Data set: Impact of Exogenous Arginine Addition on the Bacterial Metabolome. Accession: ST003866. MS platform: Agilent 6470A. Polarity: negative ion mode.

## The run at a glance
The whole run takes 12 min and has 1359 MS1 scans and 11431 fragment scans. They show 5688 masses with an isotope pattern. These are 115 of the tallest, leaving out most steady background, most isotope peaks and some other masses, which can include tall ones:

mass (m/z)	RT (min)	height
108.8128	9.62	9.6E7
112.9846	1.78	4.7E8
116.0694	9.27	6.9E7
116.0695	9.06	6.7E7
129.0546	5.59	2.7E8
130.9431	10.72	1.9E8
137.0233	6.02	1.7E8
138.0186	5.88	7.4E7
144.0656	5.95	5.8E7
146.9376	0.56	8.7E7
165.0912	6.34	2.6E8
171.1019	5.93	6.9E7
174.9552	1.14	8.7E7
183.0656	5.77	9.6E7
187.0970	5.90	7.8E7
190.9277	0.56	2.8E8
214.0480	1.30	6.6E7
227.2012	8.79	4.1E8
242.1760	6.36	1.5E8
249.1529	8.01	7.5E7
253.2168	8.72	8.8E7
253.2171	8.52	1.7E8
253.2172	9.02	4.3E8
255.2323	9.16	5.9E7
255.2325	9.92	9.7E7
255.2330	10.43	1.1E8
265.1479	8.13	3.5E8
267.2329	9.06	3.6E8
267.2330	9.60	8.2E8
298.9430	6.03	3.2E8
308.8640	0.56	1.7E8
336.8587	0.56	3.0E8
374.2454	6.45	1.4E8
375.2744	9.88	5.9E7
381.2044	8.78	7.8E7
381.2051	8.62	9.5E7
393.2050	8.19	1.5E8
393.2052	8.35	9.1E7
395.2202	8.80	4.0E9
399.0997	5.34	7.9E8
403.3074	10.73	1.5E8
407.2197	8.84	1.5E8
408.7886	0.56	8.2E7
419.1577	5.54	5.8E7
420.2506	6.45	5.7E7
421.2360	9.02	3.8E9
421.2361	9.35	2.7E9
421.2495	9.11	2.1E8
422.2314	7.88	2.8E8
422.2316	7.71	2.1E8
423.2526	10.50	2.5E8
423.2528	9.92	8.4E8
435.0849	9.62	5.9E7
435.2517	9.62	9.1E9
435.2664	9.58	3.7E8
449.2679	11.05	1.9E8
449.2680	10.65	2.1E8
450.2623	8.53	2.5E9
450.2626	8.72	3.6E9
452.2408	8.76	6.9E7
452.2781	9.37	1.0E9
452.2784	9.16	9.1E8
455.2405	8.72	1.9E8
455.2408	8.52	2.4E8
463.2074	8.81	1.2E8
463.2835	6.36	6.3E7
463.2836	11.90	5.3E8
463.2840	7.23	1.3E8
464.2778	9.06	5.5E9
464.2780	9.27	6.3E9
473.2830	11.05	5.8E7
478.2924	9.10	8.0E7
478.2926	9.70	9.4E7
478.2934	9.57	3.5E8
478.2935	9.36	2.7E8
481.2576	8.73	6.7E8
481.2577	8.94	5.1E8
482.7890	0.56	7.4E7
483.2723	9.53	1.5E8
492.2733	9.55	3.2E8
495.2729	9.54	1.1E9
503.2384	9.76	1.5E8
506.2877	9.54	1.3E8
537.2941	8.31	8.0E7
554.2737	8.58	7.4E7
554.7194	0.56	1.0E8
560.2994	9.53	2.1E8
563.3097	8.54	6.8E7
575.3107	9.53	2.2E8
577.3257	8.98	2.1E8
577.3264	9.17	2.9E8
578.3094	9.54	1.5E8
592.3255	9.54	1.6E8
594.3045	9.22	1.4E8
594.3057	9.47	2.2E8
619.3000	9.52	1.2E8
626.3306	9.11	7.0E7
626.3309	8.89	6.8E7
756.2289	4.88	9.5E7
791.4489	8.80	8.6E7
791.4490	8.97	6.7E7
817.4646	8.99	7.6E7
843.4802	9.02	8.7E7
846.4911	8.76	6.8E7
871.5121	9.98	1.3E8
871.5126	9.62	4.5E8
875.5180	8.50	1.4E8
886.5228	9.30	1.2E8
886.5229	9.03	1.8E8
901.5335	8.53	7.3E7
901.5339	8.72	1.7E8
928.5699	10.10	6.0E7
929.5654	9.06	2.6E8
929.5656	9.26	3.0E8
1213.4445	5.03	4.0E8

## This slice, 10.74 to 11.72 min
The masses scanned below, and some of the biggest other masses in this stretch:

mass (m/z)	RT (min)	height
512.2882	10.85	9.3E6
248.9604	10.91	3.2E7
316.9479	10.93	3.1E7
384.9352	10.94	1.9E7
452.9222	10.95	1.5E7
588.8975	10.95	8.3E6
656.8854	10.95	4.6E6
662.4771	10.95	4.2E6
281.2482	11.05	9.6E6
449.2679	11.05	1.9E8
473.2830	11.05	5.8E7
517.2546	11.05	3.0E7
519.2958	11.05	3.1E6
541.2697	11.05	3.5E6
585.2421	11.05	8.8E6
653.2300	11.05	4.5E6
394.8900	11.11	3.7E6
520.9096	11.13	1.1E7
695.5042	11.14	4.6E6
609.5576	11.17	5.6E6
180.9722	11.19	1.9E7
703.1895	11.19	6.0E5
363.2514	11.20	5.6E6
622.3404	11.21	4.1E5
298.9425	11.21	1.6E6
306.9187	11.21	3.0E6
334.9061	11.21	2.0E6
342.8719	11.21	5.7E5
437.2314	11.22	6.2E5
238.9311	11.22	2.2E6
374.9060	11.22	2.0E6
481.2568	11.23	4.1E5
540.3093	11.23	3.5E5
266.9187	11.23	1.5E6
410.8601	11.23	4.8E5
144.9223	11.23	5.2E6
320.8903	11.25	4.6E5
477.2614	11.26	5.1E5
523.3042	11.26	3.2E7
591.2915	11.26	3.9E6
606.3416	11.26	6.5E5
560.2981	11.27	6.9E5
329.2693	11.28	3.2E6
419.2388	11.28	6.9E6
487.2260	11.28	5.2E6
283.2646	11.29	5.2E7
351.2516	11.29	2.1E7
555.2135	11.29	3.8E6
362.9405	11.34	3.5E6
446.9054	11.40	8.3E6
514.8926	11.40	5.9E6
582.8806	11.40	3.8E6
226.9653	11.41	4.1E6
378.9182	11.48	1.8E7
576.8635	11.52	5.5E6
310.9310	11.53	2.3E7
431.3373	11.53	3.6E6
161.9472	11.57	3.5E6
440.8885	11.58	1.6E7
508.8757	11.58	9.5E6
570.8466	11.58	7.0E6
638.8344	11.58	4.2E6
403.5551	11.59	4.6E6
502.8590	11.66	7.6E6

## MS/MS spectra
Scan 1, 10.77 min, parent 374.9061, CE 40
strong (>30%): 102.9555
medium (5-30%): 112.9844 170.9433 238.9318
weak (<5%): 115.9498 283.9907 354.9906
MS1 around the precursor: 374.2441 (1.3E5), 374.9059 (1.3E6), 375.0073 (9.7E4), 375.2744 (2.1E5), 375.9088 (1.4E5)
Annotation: Reads as salt cluster ion (C5H5O10ClNa5-). (p = 0.97)

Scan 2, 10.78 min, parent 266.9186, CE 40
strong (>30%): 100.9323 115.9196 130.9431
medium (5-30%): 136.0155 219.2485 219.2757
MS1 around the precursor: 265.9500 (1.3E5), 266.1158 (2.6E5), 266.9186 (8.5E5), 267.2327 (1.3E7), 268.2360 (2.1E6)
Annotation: Reads as inorganic or metal-containing ion. (p = 0.80) The spectrum may be mixed.

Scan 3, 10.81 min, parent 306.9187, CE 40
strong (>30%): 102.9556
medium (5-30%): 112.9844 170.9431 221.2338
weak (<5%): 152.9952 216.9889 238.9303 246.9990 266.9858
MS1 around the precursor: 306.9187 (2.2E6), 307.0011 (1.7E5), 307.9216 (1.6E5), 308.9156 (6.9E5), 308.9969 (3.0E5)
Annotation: Reads as inorganic or metal-containing ion. (p = 0.80)

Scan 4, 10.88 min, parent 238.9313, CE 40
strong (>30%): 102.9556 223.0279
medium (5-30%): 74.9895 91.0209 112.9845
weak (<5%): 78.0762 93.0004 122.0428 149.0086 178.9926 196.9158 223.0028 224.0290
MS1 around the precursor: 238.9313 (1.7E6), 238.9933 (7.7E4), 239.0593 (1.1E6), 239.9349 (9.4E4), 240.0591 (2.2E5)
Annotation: Reads as salt cluster ion (C3H3O6ClNa3-). This scan alone may not settle the call. (p = 0.92)

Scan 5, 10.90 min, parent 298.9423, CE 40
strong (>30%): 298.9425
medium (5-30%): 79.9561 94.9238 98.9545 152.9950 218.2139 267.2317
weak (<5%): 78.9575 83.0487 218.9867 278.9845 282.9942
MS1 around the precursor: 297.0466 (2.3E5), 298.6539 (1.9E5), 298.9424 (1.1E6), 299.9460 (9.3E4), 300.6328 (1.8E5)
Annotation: Reads as inorganic or metal-containing ion. This scan alone may not settle the call. (p = 0.78)

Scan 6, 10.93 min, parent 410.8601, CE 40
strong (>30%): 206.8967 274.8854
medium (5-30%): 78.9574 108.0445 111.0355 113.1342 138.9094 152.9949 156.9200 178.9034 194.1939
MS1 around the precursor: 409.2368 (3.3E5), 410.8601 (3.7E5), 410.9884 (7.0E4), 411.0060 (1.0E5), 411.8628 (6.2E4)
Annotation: Reads as inorganic or metal-containing ion. (p = 0.80)

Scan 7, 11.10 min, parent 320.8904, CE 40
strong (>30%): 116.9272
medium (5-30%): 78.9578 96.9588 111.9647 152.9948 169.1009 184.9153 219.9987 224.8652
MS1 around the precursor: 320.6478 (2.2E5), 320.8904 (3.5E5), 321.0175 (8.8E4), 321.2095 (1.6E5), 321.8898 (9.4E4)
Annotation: Reads as inorganic or metal-containing ion. (p = 0.80) The spectrum may be mixed.

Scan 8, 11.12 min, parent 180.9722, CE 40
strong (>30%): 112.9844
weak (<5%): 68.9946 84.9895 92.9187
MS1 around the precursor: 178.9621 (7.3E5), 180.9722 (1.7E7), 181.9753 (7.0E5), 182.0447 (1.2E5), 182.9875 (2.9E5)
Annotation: Reads as salt cluster ion (C3H3O6Na2-). This scan alone may not settle the call. (p = 0.95)

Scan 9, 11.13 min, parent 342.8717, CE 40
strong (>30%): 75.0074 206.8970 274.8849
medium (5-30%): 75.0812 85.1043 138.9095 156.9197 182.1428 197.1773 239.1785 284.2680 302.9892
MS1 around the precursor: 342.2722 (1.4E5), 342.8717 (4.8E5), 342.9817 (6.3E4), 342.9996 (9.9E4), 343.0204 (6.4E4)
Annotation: Reads as inorganic or metal-containing ion. (p = 0.80)

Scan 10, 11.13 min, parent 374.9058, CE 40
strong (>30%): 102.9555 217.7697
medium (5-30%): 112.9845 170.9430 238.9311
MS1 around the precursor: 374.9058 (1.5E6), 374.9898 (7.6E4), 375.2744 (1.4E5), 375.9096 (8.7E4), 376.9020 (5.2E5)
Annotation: Reads as inorganic or metal-containing ion. (p = 0.65)

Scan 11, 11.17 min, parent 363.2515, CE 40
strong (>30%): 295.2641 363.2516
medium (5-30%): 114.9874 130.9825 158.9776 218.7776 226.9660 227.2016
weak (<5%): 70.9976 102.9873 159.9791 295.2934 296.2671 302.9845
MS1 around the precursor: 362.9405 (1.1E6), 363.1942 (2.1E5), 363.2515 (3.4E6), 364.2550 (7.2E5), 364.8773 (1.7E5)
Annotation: C20H36NaO4-; most likely C20H38O4 as [M+Na-2H]-. No structure assigned. Another ion of the same compound would help confirm this. (p = 0.93).
Assigned peaks:
227.2016 C14H27O2-
295.2641 C19H35O2- (CHNaO2 lost)
363.2516 C20H36NaO4- precursor

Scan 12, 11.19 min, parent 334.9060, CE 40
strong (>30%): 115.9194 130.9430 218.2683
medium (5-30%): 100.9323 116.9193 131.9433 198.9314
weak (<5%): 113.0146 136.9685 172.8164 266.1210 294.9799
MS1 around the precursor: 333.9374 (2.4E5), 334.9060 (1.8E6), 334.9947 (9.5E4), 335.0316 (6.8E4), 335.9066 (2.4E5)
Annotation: Reads as inorganic or metal-containing ion. (p = 0.80)

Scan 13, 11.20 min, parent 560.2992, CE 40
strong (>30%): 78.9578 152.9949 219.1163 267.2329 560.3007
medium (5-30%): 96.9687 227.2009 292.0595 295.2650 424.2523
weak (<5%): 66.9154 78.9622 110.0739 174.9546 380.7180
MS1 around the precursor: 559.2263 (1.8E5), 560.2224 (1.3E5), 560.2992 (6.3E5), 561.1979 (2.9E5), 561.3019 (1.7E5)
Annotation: Formula candidates: C27H47NO9P- 0.86. Assuming C27H47NO9P-: fragment formulas: 267.2329 C17H31O2-, 227.2009 C14H27O2-, 219.1163 C17H15-, 152.9949 C3H6O5P-, 96.9687 H2O4P-, 78.9578 O3P-. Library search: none.

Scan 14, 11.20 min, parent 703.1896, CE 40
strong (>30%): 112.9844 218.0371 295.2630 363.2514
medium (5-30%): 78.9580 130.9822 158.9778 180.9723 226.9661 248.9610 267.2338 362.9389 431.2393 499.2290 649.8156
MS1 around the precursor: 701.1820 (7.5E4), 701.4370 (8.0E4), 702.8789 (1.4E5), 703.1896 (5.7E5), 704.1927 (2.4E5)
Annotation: C30H35F3N2O12P- fits the precursor's mass; [M-H]- of C30H36F3N2O12P. Structure not assigned.
Assigned peaks:
78.9580 O3P-
112.9844 C2F3O2-
180.9723 C2HN2O8-

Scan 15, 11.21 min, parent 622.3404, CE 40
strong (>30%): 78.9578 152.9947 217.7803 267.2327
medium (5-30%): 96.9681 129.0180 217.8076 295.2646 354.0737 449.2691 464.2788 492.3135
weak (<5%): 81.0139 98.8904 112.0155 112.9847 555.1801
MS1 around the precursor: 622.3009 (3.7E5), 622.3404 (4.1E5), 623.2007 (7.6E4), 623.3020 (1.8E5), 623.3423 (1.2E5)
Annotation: C29H53NO11P-; most likely C29H54NO11P as [M-H]-. No structure assigned. (p = 0.75) Class: Glycerophospholipids. The spectrum may be mixed.
Assigned peaks:
78.9578 O3P-
96.9681 H2O4P-
129.0180 C5H5O4-
152.9947 C3H6O5P-
267.2327 C17H31O2-

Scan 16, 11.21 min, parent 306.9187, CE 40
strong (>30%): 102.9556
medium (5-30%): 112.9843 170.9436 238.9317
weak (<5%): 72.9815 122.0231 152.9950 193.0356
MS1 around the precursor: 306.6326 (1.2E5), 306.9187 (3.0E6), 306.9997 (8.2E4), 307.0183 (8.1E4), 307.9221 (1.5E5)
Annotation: Reads as inorganic or metal-containing ion. (p = 0.80)

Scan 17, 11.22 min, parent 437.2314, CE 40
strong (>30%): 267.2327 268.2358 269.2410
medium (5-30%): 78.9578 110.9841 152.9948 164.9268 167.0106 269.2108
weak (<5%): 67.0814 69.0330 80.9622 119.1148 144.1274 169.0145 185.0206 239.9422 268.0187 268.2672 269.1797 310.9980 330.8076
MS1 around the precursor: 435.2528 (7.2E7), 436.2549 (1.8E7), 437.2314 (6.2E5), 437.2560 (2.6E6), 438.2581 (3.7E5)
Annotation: Ion formula probably C20H38O8P-. Another ion of the same compound would help confirm this. The spectrum may be mixed.

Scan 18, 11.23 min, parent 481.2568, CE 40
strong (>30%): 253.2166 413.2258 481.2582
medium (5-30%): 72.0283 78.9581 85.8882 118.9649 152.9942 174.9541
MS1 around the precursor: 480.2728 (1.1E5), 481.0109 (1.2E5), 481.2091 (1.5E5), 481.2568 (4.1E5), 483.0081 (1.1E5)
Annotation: Composition C22H42O9P-; not identified further. (p = 1.00). Class: Glycerophospholipids.
Assigned peaks:
78.9581 O3P-
152.9942 C3H6O5P-
253.2166 C16H29O2-
413.2258 C18H38O8P- (C4H4O lost)
481.2582 C22H42O9P- precursor

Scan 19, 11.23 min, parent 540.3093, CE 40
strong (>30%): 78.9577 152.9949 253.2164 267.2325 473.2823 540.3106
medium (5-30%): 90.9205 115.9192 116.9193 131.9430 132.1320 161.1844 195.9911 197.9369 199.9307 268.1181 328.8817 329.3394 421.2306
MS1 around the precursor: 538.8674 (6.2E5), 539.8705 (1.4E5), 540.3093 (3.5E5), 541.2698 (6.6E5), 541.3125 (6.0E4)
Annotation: Formula candidates: C28H47NO7P- 0.87. Top candidate: [M-H]- of C28H48NO7P. Assuming C28H47NO7P-: assigned product ions: 421.2306 C20H38O7P-, 267.2325 C17H31O2-, 253.2164 C16H29O2-, 152.9949 C3H6O5P-, 78.9577 O3P-. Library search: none.

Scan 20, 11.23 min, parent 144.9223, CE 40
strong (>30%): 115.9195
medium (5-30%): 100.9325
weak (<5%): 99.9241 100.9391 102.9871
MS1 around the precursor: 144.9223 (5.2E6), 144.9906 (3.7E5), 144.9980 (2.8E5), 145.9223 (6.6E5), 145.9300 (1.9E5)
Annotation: Reads as inorganic or metal-containing ion. (p = 0.80)

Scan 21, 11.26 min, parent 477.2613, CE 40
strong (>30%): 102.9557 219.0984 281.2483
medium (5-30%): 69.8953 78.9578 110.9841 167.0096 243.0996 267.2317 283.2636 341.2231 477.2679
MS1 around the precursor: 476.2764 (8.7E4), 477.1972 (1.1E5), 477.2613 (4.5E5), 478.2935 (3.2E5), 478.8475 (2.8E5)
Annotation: Tentatively the lipid PA 20:1 (C23H43O8P, [M-H]-). (p = 0.55).
Assigned peaks:
78.9578 O3P-
110.9841 CH4O4P-
167.0096 C4H8O5P-
267.2317 C17H31O2-
281.2483 C18H33O2-
283.2636 C18H35O2-
341.2231 C19H34O3P-

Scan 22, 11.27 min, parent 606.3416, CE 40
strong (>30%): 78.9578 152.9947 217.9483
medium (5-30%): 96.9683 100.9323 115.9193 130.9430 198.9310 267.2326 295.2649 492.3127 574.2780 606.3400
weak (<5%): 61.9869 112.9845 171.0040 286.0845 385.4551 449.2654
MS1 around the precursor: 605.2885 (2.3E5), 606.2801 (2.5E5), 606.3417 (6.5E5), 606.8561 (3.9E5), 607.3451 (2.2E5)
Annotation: [M-H]- of C29H54NO10P; a weak lead is CCCCCCC=CCCCCCCCC(=O)OCC(O)COP(=O)(O)OCC(NC(=O)CCCCCC)C(=O)O or something close to it. (p = 0.52) Class: Glycerophospholipids. The spectrum may be mixed.
Assigned peaks:
78.9578 O3P-
96.9683 H2O4P-
152.9947 C3H6O5P-
267.2326 C17H31O2-
606.3400 C29H53NO10P- precursor

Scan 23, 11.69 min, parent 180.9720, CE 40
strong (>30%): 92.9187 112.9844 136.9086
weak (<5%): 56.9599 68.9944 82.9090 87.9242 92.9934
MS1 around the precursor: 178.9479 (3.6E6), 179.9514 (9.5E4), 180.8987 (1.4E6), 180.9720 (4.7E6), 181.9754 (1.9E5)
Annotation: Reads as inorganic or metal-containing ion. (p = 0.80)

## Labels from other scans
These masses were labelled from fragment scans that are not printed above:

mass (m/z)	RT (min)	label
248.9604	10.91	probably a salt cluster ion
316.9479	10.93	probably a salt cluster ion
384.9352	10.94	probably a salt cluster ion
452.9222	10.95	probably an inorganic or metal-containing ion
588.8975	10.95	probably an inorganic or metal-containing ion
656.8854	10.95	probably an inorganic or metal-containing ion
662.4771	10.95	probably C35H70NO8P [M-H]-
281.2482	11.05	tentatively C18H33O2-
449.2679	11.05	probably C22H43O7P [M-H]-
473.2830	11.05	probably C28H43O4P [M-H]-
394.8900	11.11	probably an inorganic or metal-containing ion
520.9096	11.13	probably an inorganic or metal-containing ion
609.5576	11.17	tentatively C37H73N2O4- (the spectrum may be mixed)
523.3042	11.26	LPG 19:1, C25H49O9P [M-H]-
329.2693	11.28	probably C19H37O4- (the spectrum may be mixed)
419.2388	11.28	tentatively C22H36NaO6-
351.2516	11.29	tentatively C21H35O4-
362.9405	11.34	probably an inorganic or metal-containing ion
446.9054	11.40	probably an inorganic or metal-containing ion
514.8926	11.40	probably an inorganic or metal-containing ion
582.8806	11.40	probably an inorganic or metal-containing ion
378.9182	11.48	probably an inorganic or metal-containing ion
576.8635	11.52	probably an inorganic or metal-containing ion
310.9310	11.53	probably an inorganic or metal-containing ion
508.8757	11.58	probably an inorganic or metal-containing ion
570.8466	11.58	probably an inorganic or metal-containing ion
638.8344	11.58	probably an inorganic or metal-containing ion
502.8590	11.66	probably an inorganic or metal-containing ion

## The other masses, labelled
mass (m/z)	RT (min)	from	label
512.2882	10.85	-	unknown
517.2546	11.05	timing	probably [M-H+HCOONa]- of the molecule that gives 449.2679 (C22H43O7P)
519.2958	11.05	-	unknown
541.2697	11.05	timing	probably [M-H+HCOONa]- of the molecule that gives 473.2830 (C28H43O4P)
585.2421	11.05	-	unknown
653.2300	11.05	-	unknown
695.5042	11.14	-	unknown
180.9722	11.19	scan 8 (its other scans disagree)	probably a salt cluster ion
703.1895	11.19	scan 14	probably C30H36F3N2O12P [M-H]-
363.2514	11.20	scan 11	probably C20H38O4 [M+Na-2H]-
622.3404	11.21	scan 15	probably C29H54NO11P [M-H]- (the spectrum may be mixed)
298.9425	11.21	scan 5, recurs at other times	probably an inorganic or metal-containing ion (perhaps background, or a peak's tail)
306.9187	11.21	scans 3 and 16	probably an inorganic or metal-containing ion
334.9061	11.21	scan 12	probably an inorganic or metal-containing ion
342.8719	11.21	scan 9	probably an inorganic or metal-containing ion
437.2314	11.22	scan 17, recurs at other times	tentatively C20H38O8P- (the spectrum may be mixed) (perhaps background, or a peak's tail)
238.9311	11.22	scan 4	probably a salt cluster ion
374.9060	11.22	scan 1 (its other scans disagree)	probably a salt cluster ion
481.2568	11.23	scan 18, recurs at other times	C22H42O9P- (perhaps background, or a peak's tail)
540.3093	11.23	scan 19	unknown
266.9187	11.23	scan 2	probably an inorganic or metal-containing ion
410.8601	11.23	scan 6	probably an inorganic or metal-containing ion
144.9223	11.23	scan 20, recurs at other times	probably an inorganic or metal-containing ion (perhaps background, or a peak's tail)
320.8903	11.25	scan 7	probably an inorganic or metal-containing ion
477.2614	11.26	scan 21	tentatively PA 20:1, C23H43O8P [M-H]-
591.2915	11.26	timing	probably [M-H+HCOONa]- of the molecule that gives 523.3042 (LPG 19:1)
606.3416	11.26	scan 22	tentatively CCCCCCC=CCCCCCCCC(=O)OCC(O)COP(=O)(O)OCC(NC(=O)CCCCCC)C(=O)O or an isomer, C29H54NO10P [M-H]- (the spectrum may be mixed)
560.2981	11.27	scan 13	unknown
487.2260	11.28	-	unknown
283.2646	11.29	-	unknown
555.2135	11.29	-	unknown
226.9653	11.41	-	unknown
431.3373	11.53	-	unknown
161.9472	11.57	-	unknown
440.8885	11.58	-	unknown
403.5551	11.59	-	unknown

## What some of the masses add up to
- At 11.05 min, 2 masses probably come from one molecule, C22H43O7P: 449.2679 [M-H]- and 517.2546 [M-H+HCOONa]-.
- At 11.05 min, 2 masses probably come from one molecule, C28H43O4P: 473.2830 [M-H]- and 541.2697 [M-H+HCOONa]-.
- At 11.26 min, 2 masses probably come from one molecule, LPG 19:1 (C25H49O9P): 523.3042 [M-H]- and 591.2915 [M-H+HCOONa]-.